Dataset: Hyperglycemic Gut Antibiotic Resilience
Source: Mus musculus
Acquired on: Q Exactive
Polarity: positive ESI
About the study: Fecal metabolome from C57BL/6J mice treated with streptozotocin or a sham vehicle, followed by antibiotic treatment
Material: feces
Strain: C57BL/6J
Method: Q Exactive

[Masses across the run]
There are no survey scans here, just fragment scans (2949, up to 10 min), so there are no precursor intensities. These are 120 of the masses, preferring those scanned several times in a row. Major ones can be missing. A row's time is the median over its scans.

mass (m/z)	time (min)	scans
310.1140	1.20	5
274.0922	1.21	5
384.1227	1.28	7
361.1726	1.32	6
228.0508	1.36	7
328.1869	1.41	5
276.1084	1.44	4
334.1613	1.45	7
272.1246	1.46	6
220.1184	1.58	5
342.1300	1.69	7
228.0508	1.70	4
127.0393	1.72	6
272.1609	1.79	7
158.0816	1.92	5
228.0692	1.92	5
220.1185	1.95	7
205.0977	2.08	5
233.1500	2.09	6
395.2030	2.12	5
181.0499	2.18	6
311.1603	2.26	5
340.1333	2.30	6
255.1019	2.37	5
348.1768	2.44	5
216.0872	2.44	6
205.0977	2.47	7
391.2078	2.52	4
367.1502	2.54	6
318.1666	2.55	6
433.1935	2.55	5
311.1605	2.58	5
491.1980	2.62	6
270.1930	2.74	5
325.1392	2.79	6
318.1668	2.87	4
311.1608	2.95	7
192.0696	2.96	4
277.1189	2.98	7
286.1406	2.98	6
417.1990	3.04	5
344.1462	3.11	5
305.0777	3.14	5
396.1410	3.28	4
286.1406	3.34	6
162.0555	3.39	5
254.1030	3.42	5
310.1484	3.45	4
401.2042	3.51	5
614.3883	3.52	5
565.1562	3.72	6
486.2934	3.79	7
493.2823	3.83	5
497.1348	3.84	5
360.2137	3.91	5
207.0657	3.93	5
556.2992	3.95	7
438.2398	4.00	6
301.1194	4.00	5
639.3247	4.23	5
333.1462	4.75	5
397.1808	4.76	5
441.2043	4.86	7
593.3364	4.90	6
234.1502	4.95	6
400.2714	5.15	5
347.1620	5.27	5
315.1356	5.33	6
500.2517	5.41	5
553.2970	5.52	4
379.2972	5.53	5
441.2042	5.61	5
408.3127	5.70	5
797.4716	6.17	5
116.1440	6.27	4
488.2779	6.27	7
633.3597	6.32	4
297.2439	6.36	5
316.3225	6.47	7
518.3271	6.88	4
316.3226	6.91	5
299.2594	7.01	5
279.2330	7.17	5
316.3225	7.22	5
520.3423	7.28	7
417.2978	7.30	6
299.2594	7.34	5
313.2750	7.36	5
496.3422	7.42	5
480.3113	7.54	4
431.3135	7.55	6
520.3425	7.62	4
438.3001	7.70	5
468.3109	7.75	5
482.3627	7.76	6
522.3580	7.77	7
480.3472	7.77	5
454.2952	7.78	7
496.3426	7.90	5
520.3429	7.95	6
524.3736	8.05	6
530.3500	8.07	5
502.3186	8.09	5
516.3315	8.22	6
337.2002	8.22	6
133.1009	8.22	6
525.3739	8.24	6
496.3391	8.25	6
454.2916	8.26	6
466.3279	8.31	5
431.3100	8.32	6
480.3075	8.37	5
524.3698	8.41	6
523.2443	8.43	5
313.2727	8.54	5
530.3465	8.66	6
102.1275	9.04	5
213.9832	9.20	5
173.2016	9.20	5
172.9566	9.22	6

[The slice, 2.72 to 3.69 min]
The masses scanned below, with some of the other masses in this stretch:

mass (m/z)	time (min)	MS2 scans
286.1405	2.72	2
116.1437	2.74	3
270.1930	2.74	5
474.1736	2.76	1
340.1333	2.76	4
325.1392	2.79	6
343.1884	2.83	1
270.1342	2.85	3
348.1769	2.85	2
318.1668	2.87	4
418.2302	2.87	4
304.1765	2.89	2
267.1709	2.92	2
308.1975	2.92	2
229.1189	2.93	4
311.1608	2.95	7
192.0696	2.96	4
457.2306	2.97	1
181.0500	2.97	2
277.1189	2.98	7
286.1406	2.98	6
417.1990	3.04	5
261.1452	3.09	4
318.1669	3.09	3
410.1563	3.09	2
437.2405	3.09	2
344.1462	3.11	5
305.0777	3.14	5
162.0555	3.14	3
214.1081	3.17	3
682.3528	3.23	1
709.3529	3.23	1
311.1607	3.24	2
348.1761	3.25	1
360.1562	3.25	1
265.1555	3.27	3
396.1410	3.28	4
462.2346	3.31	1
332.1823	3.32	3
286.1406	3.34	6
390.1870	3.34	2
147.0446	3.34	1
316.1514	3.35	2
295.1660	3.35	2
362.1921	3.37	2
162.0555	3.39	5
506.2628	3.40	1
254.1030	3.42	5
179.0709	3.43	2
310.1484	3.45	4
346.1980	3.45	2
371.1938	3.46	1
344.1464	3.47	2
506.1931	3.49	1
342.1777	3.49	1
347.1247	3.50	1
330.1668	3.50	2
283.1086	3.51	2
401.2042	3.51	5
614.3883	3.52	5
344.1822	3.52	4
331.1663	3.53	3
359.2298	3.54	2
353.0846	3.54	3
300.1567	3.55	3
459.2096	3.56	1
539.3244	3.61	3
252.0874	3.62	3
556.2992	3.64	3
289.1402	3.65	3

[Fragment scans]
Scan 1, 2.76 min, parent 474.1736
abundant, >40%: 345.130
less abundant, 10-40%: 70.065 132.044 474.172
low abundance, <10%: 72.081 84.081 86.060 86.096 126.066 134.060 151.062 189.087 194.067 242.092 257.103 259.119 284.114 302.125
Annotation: [M+H]+ of C20H23N7O7, probably Folinic acid, Nc1nc(=O)c2c([nH]1)NCC(CNc1ccc(C(=O)NC(CCC(=O)O)C(=O)O)cc1)N2C=O.
Ranked candidates for C20H23N7O7 [M+H]+: Folinic acid, Nc1nc(=O)c2c([nH]1)NCC(CNc1ccc(C(=O)NC(CCC(=O)O)C(=O)O)cc1)N2C=O: 0.70 | not listed: 0.30
Annotated peaks: m/z 474.172 C20H24N7O7+ precursor | m/z 345.130 C15H17N6O4+ (loss of C5H7NO3) | m/z 189.087 C7H13N2O4+ | m/z 151.062 C6H7N4O+ | m/z 134.060 C8H8NO+ | m/z 132.044 C8H6NO+ | m/z 86.096 C5H12N+ | m/z 86.060 C4H8NO+ | m/z 84.081 C5H10N+ | m/z 72.081 C4H10N+ | m/z 70.065 C4H8N+

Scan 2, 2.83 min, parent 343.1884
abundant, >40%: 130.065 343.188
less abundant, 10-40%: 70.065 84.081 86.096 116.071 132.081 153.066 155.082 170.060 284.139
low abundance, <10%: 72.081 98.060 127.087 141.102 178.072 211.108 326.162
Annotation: C17H23N6O2+; most likely C17H22N6O2 as [M+H]+. No structure assigned.
Ranked candidates for C17H22N6O2 [M+H]+: NC(N)=NCCCC1NC(=O)C(Cc2c[nH]c3ccccc23)NC1=O: 0.50 | not listed: 0.50
Annotated peaks: m/z 343.188 C17H23N6O2+ precursor | m/z 326.162 C17H20N5O2+ (loss of NH3) | m/z 284.139 C16H18N3O2+ (loss of CH5N3) | m/z 211.108 C8H13N5O2+• | m/z 178.072 C7H8N5O+ (loss of C10H15NO) | m/z 170.060 C11H8NO+ (loss of C6H15N5O) | m/z 155.082 C7H11N2O2+ (loss of C10H12N4) | m/z 153.066 C7H9N2O2+ (loss of C10H14N4) | m/z 141.102 C7H13N2O+ | m/z 132.081 C9H10N+ | m/z 130.065 C9H8N+ | m/z 127.087 C6H11N2O+ | m/z 116.071 C5H10NO2+ | m/z 98.060 C5H8NO+ | m/z 86.096 C5H12N+ | m/z 84.081 C5H10N+ | m/z 72.081 C4H10N+ | m/z 70.065 C4H8N+

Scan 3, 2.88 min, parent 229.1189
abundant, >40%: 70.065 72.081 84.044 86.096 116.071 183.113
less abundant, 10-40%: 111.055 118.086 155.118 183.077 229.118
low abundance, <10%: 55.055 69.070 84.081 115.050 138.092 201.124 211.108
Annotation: Tentative: Pyroglutamylvaline (C10H16N2O4, [M+H]+), C(C)(C)C(NC(=O)C1CCC(=O)N1)C(=O)O, or a close isomer.
Annotated peaks: m/z 229.118 C10H17N2O4+ precursor | m/z 211.108 C10H15N2O3+ (loss of H2O) | m/z 183.113 C9H15N2O2+ (loss of CH2O2) | m/z 155.118 C8H15N2O+ (loss of C2H2O3) | m/z 138.092 C8H12NO+ (loss of C2H5NO3) | m/z 118.086 C5H12NO2+ (loss of C5H5NO2) | m/z 116.071 C5H10NO2+ (loss of C5H7NO2) | m/z 86.096 C5H12N+ (loss of C5H5NO4) | m/z 84.044 C4H6NO+ (loss of C6H11NO3) | m/z 72.081 C4H10N+ (loss of C6H7NO4) | m/z 70.065 C4H8N+ (loss of C6H9NO4) | m/z 69.070 C5H9+ (loss of C5H8N2O4) | m/z 55.055 C4H7+ (loss of C6H10N2O4)

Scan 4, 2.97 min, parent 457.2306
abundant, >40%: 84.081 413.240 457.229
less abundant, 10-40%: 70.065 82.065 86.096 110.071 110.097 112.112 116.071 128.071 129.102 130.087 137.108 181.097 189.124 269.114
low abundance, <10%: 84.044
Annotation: Appears at about the same time as scan 3, and the two masses fit one molecule, C10H16N2O4, as [M+H]+ there and [2M+H]+ here. The ion is then C20H33N4O8+.
Annotated peaks: m/z 457.229 C20H33N4O8+ precursor | m/z 413.240 C19H33N4O6+ (loss of CO2) | m/z 269.114 C12H17N2O5+ (loss of C8H16N2O3) | m/z 189.124 C8H17N2O3+ | m/z 181.097 C9H13N2O2+ | m/z 137.108 C8H13N2+ | m/z 130.087 C6H12NO2+ | m/z 129.102 C6H13N2O+ | m/z 128.071 C6H10NO2+ | m/z 116.071 C5H10NO2+ | m/z 112.112 C7H14N+ | m/z 110.097 C7H12N+ | m/z 110.071 C5H8N3+ | m/z 86.096 C5H12N+ | m/z 84.081 C5H10N+ | m/z 84.044 C4H6NO+ | m/z 82.065 C5H8N+ | m/z 70.065 C4H8N+

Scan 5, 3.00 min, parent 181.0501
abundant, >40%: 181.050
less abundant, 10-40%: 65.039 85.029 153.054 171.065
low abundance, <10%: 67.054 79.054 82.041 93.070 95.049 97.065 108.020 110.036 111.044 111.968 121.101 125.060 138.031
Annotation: Mass differences fit CO to 153.054, C3H2O3 to 95.049. Fragments with one fitting formula: 93.070 C7H9+, 85.029 C4H5O2+, 79.054 C6H7+, 67.054 C5H7+, 65.039 C5H5+.

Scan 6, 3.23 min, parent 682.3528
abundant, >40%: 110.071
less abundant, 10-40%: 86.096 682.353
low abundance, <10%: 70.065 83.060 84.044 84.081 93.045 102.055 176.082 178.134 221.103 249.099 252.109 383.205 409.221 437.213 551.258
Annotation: C29H48N9O10+; most likely C29H47N9O10 as [M+H]+. No structure assigned.
Annotated peaks: m/z 682.353 C29H48N9O10+ precursor | m/z 178.134 C10H16N3+ | m/z 110.071 C5H8N3+ | m/z 102.055 C4H8NO2+ | m/z 86.096 C5H12N+ | m/z 84.044 C4H6NO+ | m/z 83.060 C4H7N2+ | m/z 70.065 C4H8N+

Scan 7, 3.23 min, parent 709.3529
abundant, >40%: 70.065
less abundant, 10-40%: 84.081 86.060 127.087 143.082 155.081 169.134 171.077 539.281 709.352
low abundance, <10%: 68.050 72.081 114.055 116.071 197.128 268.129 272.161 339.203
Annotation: C31H49N8O11+; most likely C31H48N8O11 as [M+H]+. No structure assigned.
Annotated peaks: m/z 709.352 C31H49N8O11+ precursor | m/z 272.161 C12H22N3O4+ | m/z 197.128 C10H17N2O2+ | m/z 171.077 C7H11N2O3+ | m/z 169.134 C9H17N2O+ | m/z 155.081 C7H11N2O2+ | m/z 143.082 C6H11N2O2+ | m/z 127.087 C6H11N2O+ | m/z 116.071 C5H10NO2+ | m/z 114.055 C5H8NO2+ | m/z 86.060 C4H8NO+ | m/z 84.081 C5H10N+ | m/z 72.081 C4H10N+ | m/z 70.065 C4H8N+ | m/z 68.050 C4H6N+

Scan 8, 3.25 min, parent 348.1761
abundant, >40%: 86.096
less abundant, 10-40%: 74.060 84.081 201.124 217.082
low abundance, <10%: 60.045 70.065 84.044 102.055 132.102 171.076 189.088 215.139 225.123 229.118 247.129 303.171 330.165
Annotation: C14H26N3O7+; most likely C14H25N3O7 as [M+H]+. No structure assigned. Class: Polypeptides.
Annotated peaks: m/z 330.165 C14H24N3O6+ (loss of H2O) | m/z 247.129 C10H19N2O5+ (loss of C4H7NO2) | m/z 229.118 C10H17N2O4+ (loss of C4H9NO3) | m/z 225.123 C11H17N2O3+ (loss of C3H9NO4) | m/z 217.082 C8H13N2O5+ (loss of C6H13NO2) | m/z 215.139 C10H19N2O3+ (loss of C4H7NO4) | m/z 201.124 C9H17N2O3+ (loss of C5H9NO4) | m/z 189.088 C7H13N2O4+ (loss of C7H13NO3) | m/z 171.076 C7H11N2O3+ (loss of C7H15NO4) | m/z 132.102 C6H14NO2+ | m/z 102.055 C4H8NO2+ | m/z 86.096 C5H12N+ | m/z 84.081 C5H10N+ | m/z 84.044 C4H6NO+ | m/z 74.060 C3H8NO+ | m/z 70.065 C4H8N+ | m/z 60.045 C2H6NO+

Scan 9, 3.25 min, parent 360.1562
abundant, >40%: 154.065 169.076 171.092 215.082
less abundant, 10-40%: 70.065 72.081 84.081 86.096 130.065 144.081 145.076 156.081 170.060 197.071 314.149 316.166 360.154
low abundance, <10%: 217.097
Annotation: C18H22N3O5+; most likely C18H21N3O5 as [M+H]+. No structure assigned.
Ranked candidates for C18H21N3O5 [M+H]+: CC(C)C(NC(=O)C1Cc2c([nH]c3ccccc23)C(C(=O)O)N1)C(=O)O (in silico): 0.10 | not listed: 0.90
Annotated peaks: m/z 360.154 C18H22N3O5+ precursor | m/z 316.166 C17H22N3O3+ (loss of CO2) | m/z 314.149 C17H20N3O3+ (loss of CH2O2) | m/z 217.097 C12H13N2O2+ (loss of C6H9NO3) | m/z 215.082 C12H11N2O2+ (loss of C6H11NO3) | m/z 197.071 C12H9N2O+ (loss of C6H13NO4) | m/z 171.092 C11H11N2+ (loss of C7H11NO5) | m/z 170.060 C11H8NO+ (loss of C7H14N2O4) | m/z 169.076 C11H9N2+ (loss of C7H13NO5) | m/z 156.081 C11H10N+ | m/z 154.065 C11H8N+ | m/z 145.076 C9H9N2+ | m/z 144.081 C10H10N+ | m/z 130.065 C9H8N+ | m/z 86.096 C5H12N+ | m/z 84.081 C5H10N+ | m/z 72.081 C4H10N+ | m/z 70.065 C4H8N+

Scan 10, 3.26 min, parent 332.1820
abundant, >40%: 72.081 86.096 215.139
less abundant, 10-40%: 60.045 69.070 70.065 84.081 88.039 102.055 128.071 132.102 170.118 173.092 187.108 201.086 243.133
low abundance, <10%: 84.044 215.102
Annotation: C14H26N3O6+; most likely C14H25N3O6 as [M+H]+. No structure assigned.
Annotated peaks: m/z 243.133 C11H19N2O4+ (loss of C3H7NO2) | m/z 215.139 C10H19N2O3+ (loss of C4H7NO3) | m/z 215.102 C9H15N2O4+ (loss of C5H11NO2) | m/z 201.086 C8H13N2O4+ (loss of C6H13NO2) | m/z 187.108 C8H15N2O3+ (loss of C6H11NO3) | m/z 173.092 C7H13N2O3+ (loss of C7H13NO3) | m/z 170.118 C9H16NO2+ (loss of C5H10N2O4) | m/z 132.102 C6H14NO2+ | m/z 128.071 C6H10NO2+ | m/z 102.055 C4H8NO2+ | m/z 88.039 C3H6NO2+ | m/z 86.096 C5H12N+ | m/z 84.081 C5H10N+ | m/z 84.044 C4H6NO+ | m/z 72.081 C4H10N+ | m/z 70.065 C4H8N+ | m/z 69.070 C5H9+ | m/z 60.045 C2H6NO+

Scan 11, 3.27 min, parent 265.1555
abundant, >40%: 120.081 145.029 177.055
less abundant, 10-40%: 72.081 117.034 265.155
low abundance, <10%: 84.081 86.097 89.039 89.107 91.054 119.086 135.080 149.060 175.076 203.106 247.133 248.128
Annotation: Level 3: C14H20N2O3 | [M+H]+ | Feruloylputrescine or isomer | N(CCCCN)C(=O)C=Cc1ccc(O)c(OC)c1.
Annotated peaks: m/z 265.155 C14H21N2O3+ precursor | m/z 248.128 C14H18NO3+ (loss of NH3) | m/z 177.055 C10H9O3+ (loss of C4H12N2) | m/z 149.060 C9H9O2+ (loss of C5H12N2O) | m/z 145.029 C9H5O2+ | m/z 117.034 C8H5O+ (loss of C6H16N2O2) | m/z 91.054 C7H7+ (loss of C7H14N2O3) | m/z 89.107 C4H13N2+ (loss of C10H8O3) | m/z 89.039 C7H5+ (loss of C7H16N2O3) | m/z 72.081 C4H10N+ (loss of C10H11NO3)

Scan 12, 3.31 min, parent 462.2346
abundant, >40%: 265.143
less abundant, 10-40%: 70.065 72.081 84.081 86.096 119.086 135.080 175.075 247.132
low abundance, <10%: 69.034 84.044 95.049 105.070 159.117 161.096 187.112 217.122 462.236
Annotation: Composition C21H36NO10+; not identified further.
Annotated peaks: m/z 462.236 C21H36NO10+ precursor | m/z 265.143 C15H21O4+ (loss of C6H15NO6) | m/z 247.132 C15H19O3+ | m/z 217.122 C14H17O2+ | m/z 187.112 C13H15O+ | m/z 175.075 C11H11O2+ | m/z 161.096 C11H13O+ | m/z 159.117 C12H15+ | m/z 135.080 C9H11O+ | m/z 119.086 C9H11+ | m/z 105.070 C8H9+ | m/z 95.049 C6H7O+ | m/z 69.034 C4H5O+

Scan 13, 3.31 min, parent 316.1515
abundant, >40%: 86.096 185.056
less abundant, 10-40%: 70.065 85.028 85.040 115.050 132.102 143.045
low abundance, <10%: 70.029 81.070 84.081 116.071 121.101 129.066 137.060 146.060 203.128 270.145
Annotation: Level 4: C13H21N3O6 | [M+H]+.
Annotated peaks: m/z 270.145 C12H20N3O4+ (loss of CH2O2) | m/z 203.128 C10H19O4+ (loss of C3H3N3O2) | m/z 185.056 C7H9N2O4+ (loss of C6H13NO2) | m/z 146.060 C9H8NO+ | m/z 143.045 C5H7N2O3+ (loss of C8H15NO3) | m/z 137.060 C8H9O2+ (loss of C5H13N3O4) | m/z 132.102 C6H14NO2+ (loss of C7H8N2O4) | m/z 129.066 C5H9N2O2+ (loss of C8H13NO4) | m/z 121.101 C9H13+ (loss of C4H9N3O6) | m/z 116.071 C5H10NO2+ | m/z 115.050 C4H7N2O2+ | m/z 86.096 C5H12N+ | m/z 85.040 C3H5N2O+ | m/z 85.028 C4H5O2+ | m/z 84.081 C5H10N+ | m/z 81.070 C6H9+ | m/z 70.065 C4H8N+ | m/z 70.029 C3H4NO+

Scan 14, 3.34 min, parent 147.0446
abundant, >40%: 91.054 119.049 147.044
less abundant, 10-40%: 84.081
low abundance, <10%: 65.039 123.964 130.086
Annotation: Mass differences fit CO to 119.049. Fragments with one fitting formula: 91.054 C7H7+, 84.081 C5H10N+, 65.039 C5H5+. Commonly read as 91.054 (benzyl or tropylium), though other structures fit.

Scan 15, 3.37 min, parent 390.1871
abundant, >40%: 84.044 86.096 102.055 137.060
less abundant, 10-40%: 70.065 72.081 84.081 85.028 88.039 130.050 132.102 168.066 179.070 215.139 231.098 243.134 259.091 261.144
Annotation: C16H28N3O8+; most likely C16H27N3O8 as [M+H]+. No structure assigned.
Annotated peaks: m/z 261.144 C11H21N2O5+ (loss of C5H7NO3) | m/z 243.134 C11H19N2O4+ (loss of C5H9NO4) | m/z 231.098 C9H15N2O5+ (loss of C7H13NO3) | m/z 215.139 C10H19N2O3+ (loss of C6H9NO5) | m/z 179.070 C10H11O3+ | m/z 168.066 C8H10NO3+ | m/z 137.060 C8H9O2+ | m/z 132.102 C6H14NO2+ | m/z 130.050 C5H8NO3+ | m/z 102.055 C4H8NO2+ | m/z 88.039 C3H6NO2+ | m/z 86.096 C5H12N+ | m/z 85.028 C4H5O2+ | m/z 84.081 C5H10N+ | m/z 84.044 C4H6NO+ | m/z 72.081 C4H10N+ | m/z 70.065 C4H8N+

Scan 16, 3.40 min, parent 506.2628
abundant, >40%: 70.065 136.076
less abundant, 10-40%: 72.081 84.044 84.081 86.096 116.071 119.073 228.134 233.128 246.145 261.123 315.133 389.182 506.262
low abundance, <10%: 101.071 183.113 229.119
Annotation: C24H36N5O7+; most likely C24H35N5O7 as [M+H]+. No structure assigned.
Ranked candidates for C24H35N5O7 [M+H]+: CC(C)C(NC(=O)C(CCC(N)=O)NC(=O)C(Cc1ccc(O)cc1)NC(=O)C1CCCN1)C(=O)O (in silico): 0.22 | not listed: 0.78
Annotated peaks: m/z 506.262 C24H36N5O7+ precursor | m/z 389.182 C19H25N4O5+ (loss of C5H11NO2) | m/z 246.145 C10H20N3O4+ | m/z 233.128 C13H17N2O2+ | m/z 229.119 C10H17N2O4+ | m/z 228.134 C10H18N3O3+ | m/z 183.113 C9H15N2O2+ | m/z 136.076 C8H10NO+ | m/z 119.073 C8H9N+• | m/z 116.071 C5H10NO2+ | m/z 101.071 C4H9N2O+ | m/z 86.096 C5H12N+ | m/z 84.081 C5H10N+ | m/z 84.044 C4H6NO+ | m/z 72.081 C4H10N+ | m/z 70.065 C4H8N+

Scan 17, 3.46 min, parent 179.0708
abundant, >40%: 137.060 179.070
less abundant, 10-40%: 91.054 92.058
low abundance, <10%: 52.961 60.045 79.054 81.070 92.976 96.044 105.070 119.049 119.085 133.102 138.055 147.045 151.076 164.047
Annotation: Composition C10H11O3+; not identified further.
Annotated peaks: m/z 179.070 C10H11O3+ precursor | m/z 164.047 C9H8O3+• | m/z 151.076 C9H11O2+ (loss of CO) | m/z 137.060 C8H9O2+ (loss of C2H2O) | m/z 119.049 C8H7O+ (loss of C2H4O2) | m/z 105.070 C8H9+ (loss of C2H2O3) | m/z 91.054 C7H7+ (loss of C3H4O3)

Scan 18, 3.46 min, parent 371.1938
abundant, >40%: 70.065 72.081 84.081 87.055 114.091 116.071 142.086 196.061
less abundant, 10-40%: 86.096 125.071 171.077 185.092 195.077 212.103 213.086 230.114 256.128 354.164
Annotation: C16H27N4O6+; most likely C16H26N4O6 as [M+H]+. No structure assigned.
Ranked candidates for C16H26N4O6 [M+H]+: CC(=O)NC(C(=O)NC(CC(N)=O)C(=O)N1CCCC1C(=O)O)C(C)C (in silico): 0.10 | not listed: 0.90
Annotated peaks: m/z 256.128 C11H18N3O4+ (loss of C5H9NO2) | m/z 230.114 C9H16N3O4+ (loss of C7H11NO2) | m/z 213.086 C9H13N2O4+ (loss of C7H14N2O2) | m/z 212.103 C9H14N3O3+ (loss of C7H13NO3) | m/z 196.061 C9H10NO4+ (loss of C7H17N3O2) | m/z 195.077 C9H11N2O3+ (loss of C7H16N2O3) | m/z 185.092 C8H13N2O3+ (loss of C8H14N2O3) | m/z 171.077 C7H11N2O3+ | m/z 142.086 C7H12NO2+ | m/z 125.071 C6H9N2O+ | m/z 116.071 C5H10NO2+ | m/z 114.091 C6H12NO+ | m/z 87.055 C3H7N2O+ | m/z 86.096 C5H12N+ | m/z 84.081 C5H10N+ | m/z 72.081 C4H10N+ | m/z 70.065 C4H8N+

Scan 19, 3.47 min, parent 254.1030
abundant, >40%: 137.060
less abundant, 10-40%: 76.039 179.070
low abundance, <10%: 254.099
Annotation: C12H16NO5+; most likely C12H15NO5 as [M+H]+. No structure assigned.
Ranked candidates for C12H15NO5 [M+H]+: 2-[3-(4-hydroxy-3-methoxyphenyl)propanoylamino]acetic acid, COc1cc(CCC(=O)NCC(=O)O)ccc1O (in silico): 0.15 | not listed: 0.85
Annotated peaks: m/z 179.070 C10H11O3+ (loss of C2H5NO2) | m/z 137.060 C8H9O2+ (loss of C4H7NO3) | m/z 76.039 C2H6NO2+ (loss of C10H10O3)

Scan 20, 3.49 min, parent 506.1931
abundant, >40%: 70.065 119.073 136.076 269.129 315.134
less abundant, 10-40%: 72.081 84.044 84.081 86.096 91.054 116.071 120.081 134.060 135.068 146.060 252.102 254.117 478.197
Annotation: C27H28N3O7+; most likely C27H27N3O7 as [M+H]+. No structure assigned.
Ranked candidates for C27H27N3O7 [M+H]+: NC1Cc2ccc(O)c(c2)Oc2ccc(cc2)CC(C(=O)O)NC(=O)C(Cc2ccc(O)cc2)NC1=O (in silico): 0.12 | not listed: 0.88
Annotated peaks: m/z 478.197 C26H28N3O6+ (loss of CO) | m/z 315.134 C17H19N2O4+ (loss of C10H9NO3) | m/z 269.129 C16H17N2O2+ | m/z 254.117 C16H16NO2+ | m/z 252.102 C16H14NO2+ | m/z 146.060 C9H8NO+ | m/z 136.076 C8H10NO+ | m/z 135.068 C8H9NO+• | m/z 134.060 C8H8NO+ | m/z 120.081 C8H10N+ | m/z 119.073 C8H9N+• | m/z 116.071 C5H10NO2+ | m/z 91.054 C7H7+ | m/z 86.096 C5H12N+ | m/z 84.081 C5H10N+ | m/z 84.044 C4H6NO+ | m/z 72.081 C4H10N+ | m/z 70.065 C4H8N+

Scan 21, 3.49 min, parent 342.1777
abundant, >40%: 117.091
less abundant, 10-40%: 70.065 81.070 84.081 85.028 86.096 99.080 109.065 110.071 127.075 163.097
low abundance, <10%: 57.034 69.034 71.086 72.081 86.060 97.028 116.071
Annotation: Composition C13H28NO9+; not identified further.
Annotated peaks: m/z 163.097 C7H15O4+ (loss of C6H13NO5) | m/z 127.075 C7H11O2+ | m/z 117.091 C6H13O2+ | m/z 109.065 C7H9O+ | m/z 99.080 C6H11O+ | m/z 85.028 C4H5O2+ | m/z 81.070 C6H9+ | m/z 71.086 C5H11+ | m/z 57.034 C3H5O+

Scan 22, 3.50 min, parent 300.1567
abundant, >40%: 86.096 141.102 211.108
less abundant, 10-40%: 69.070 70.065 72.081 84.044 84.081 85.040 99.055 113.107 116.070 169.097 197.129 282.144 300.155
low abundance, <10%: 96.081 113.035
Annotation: Tentative composition C13H22N3O5+. This ion alone may not settle the call.
Annotated peaks: m/z 300.155 C13H22N3O5+ precursor | m/z 282.144 C13H20N3O4+ (loss of H2O) | m/z 211.108 C10H15N2O3+ (loss of C3H7NO2) | m/z 197.129 C10H17N2O2+ (loss of C3H5NO3) | m/z 169.097 C8H13N2O2+ (loss of C5H9NO3) | m/z 141.102 C7H13N2O+ (loss of C6H9NO4) | m/z 116.070 C5H10NO2+ (loss of C8H12N2O3) | m/z 113.107 C6H13N2+ (loss of C7H9NO5) | m/z 113.035 C4H5N2O2+ (loss of C9H17NO3) | m/z 99.055 C4H7N2O+ | m/z 96.081 C6H10N+ | m/z 86.096 C5H12N+ | m/z 85.040 C3H5N2O+ | m/z 84.081 C5H10N+ | m/z 84.044 C4H6NO+ | m/z 72.081 C4H10N+ | m/z 70.065 C4H8N+ | m/z 69.070 C5H9+

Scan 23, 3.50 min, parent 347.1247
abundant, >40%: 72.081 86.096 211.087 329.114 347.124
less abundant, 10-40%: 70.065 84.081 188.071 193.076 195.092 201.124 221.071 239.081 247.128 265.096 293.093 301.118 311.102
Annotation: C17H19N2O6+; most likely C17H18N2O6 as [M+H]+. No structure assigned.
Annotated peaks: m/z 347.124 C17H19N2O6+ precursor | m/z 329.114 C17H17N2O5+ (loss of H2O) | m/z 311.102 C17H15N2O4+ (loss of 2 H2O) | m/z 301.118 C16H17N2O4+ (loss of CH2O2) | m/z 293.093 C17H13N2O3+ (loss of 3 H2O) | m/z 265.096 C16H13N2O2+ | m/z 239.081 C14H11N2O2+ (loss of C3H8O4) | m/z 221.071 C14H9N2O+ | m/z 211.087 C13H11N2O+ (loss of C4H8O5) | m/z 195.092 C13H11N2+ (loss of C4H8O6) | m/z 193.076 C13H9N2+ (loss of C4H10O6) | m/z 188.071 C11H10NO2+ (loss of C6H9NO4) | m/z 86.096 C5H12N+ | m/z 84.081 C5H10N+ | m/z 72.081 C4H10N+ | m/z 70.065 C4H8N+

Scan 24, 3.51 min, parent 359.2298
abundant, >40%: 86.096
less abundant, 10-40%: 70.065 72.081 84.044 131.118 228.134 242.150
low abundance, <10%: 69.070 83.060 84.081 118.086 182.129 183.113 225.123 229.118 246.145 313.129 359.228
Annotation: C16H31N4O5+; most likely C16H30N4O5 as [M+H]+. No structure assigned. Class: Carboxylic acids and derivatives.
Ranked candidates for C16H30N4O5 [M+H]+: Ile-Gln-Val, CCC(C)C(N)C(=O)NC(CCC(N)=O)C(=O)NC(C(=O)O)C(C)C: 0.49 | not listed: 0.51
Annotated peaks: m/z 359.228 C16H31N4O5+ precursor | m/z 246.145 C10H20N3O4+ (loss of C6H11NO) | m/z 242.150 C11H20N3O3+ (loss of C5H11NO2) | m/z 229.118 C10H17N2O4+ (loss of C6H14N2O) | m/z 228.134 C10H18N3O3+ (loss of C6H13NO2) | m/z 225.123 C11H17N2O3+ (loss of C5H14N2O2) | m/z 183.113 C9H15N2O2+ (loss of C7H16N2O3) | m/z 182.129 C9H16N3O+ (loss of C7H15NO4) | m/z 131.118 C6H15N2O+ | m/z 118.086 C5H12NO2+ | m/z 86.096 C5H12N+ | m/z 84.081 C5H10N+ | m/z 84.044 C4H6NO+ | m/z 83.060 C4H7N2+ | m/z 72.081 C4H10N+ | m/z 70.065 C4H8N+ | m/z 69.070 C5H9+

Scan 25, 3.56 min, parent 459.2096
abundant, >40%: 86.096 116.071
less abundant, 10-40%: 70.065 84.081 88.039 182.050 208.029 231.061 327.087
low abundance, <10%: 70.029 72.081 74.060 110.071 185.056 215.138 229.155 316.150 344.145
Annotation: C19H31N4O9+; most likely C19H30N4O9 as [M+H]+. No structure assigned. Class: Polypeptides.
Ranked candidates for C19H30N4O9 [M+H]+: CC(C)CC(NC(=O)C(CC(=O)O)NC(=O)C(N)CC(=O)O)C(=O)N1CCCC1C(=O)O (in silico): 0.05 | CCC(C)C(NC(=O)C(CC(=O)O)NC(=O)C(N)CC(=O)O)C(=O)N1CCCC1C(=O)O (in silico): 0.05 | not listed: 0.90
Annotated peaks: m/z 344.145 C14H22N3O7+ (loss of C5H9NO2) | m/z 327.087 C16H13N3O5+• | m/z 316.150 C13H22N3O6+ (loss of C6H9NO3) | m/z 231.061 C8H11N2O6+ | m/z 229.155 C11H21N2O3+ | m/z 185.056 C7H9N2O4+ | m/z 116.071 C5H10NO2+ | m/z 110.071 C5H8N3+ | m/z 88.039 C3H6NO2+ | m/z 86.096 C5H12N+ | m/z 84.081 C5H10N+ | m/z 74.060 C3H8NO+ | m/z 72.081 C4H10N+ | m/z 70.065 C4H8N+ | m/z 70.029 C3H4NO+

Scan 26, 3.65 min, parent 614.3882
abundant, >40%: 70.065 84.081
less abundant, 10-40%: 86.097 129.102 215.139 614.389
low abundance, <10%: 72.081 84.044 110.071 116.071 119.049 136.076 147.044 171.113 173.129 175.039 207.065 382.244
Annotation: C28H52N7O8+; most likely C28H51N7O8 as [M+H]+. No structure assigned. Class: Polypeptides.
Annotated peaks: m/z 614.389 C28H52N7O8+ precursor | m/z 215.139 C10H19N2O3+ | m/z 207.065 C11H11O4+ | m/z 175.039 C10H7O3+ | m/z 173.129 C8H17N2O2+ | m/z 171.113 C8H15N2O2+ | m/z 147.044 C9H7O2+ | m/z 136.076 C8H10NO+ | m/z 129.102 C6H13N2O+ | m/z 119.049 C8H7O+ | m/z 116.071 C5H10NO2+ | m/z 110.071 C5H8N3+ | m/z 86.097 C5H12N+ | m/z 84.081 C5H10N+ | m/z 84.044 C4H6NO+ | m/z 72.081 C4H10N+ | m/z 70.065 C4H8N+

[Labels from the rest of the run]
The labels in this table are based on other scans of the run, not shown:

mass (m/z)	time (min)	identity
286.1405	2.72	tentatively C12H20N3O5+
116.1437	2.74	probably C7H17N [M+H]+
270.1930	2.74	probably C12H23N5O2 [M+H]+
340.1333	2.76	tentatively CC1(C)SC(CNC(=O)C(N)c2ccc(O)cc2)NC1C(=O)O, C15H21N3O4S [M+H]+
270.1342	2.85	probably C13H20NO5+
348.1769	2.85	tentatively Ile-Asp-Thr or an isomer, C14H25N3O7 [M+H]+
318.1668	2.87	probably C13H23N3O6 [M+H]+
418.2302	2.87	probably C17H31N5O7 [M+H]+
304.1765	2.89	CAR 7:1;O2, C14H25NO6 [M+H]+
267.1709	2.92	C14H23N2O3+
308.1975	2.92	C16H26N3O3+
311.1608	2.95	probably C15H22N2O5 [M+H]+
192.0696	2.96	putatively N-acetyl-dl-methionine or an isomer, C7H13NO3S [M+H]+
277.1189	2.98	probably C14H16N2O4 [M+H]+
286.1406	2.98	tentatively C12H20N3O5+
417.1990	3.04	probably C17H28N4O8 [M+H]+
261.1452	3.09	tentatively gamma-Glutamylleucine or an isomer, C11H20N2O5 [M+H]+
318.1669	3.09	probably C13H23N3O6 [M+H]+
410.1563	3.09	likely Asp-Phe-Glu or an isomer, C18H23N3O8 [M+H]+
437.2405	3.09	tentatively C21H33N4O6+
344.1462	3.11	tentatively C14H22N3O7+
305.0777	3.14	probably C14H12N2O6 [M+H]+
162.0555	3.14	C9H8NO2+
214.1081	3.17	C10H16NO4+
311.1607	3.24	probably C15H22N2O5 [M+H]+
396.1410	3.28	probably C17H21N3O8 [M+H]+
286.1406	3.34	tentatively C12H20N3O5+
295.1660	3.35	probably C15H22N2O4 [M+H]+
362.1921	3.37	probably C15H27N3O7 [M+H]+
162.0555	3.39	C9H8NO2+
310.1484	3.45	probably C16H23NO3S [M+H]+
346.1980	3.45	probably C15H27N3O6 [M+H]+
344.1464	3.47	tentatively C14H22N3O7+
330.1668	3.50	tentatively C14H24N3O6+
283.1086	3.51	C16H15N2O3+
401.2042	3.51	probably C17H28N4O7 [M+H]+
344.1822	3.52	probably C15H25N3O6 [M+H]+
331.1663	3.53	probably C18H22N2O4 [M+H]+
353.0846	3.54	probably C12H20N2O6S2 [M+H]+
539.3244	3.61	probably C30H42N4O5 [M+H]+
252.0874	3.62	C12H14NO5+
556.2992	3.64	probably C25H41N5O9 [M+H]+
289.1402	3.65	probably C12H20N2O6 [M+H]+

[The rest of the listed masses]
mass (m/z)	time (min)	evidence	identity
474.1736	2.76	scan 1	likely Folinic acid, C20H23N7O7 [M+H]+
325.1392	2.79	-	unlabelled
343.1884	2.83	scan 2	probably C17H22N6O2 [M+H]+
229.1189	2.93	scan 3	tentatively Pyroglutamylvaline or an isomer, C10H16N2O4 [M+H]+
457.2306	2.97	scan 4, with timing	probably [2M+H]+ of the molecule that gives 229.1189 (tentatively Pyroglutamylvaline or an isomer)
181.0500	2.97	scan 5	unlabelled
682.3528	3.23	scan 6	probably C29H47N9O10 [M+H]+
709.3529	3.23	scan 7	probably C31H48N8O11 [M+H]+
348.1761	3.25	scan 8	probably C14H25N3O7 [M+H]+
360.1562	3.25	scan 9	probably C18H21N3O5 [M+H]+
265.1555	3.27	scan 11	tentatively Feruloylputrescine or an isomer, C14H20N2O3 [M+H]+
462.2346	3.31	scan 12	C21H36NO10+
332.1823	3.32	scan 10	probably C14H25N3O6 [M+H]+
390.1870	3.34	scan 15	probably C16H27N3O8 [M+H]+
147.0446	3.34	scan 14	unlabelled
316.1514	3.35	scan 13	probably C13H21N3O6 [M+H]+
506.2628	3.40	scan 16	probably C24H35N5O7 [M+H]+
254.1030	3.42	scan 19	probably C12H15NO5 [M+H]+
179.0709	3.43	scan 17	C10H11O3+
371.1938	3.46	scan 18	probably C16H26N4O6 [M+H]+
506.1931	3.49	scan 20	probably C27H27N3O7 [M+H]+
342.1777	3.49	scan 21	C13H28NO9+
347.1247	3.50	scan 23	probably C17H18N2O6 [M+H]+
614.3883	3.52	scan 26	probably C28H51N7O8 [M+H]+
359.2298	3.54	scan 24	probably C16H30N4O5 [M+H]+
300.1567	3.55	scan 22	tentatively C13H22N3O5+
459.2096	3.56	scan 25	probably C19H30N4O9 [M+H]+

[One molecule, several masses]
- At 2.93 min, 2 masses probably come from one molecule, tentatively Pyroglutamylvaline or an isomer (C10H16N2O4): 229.1189 [M+H]+ and 457.2306 [2M+H]+.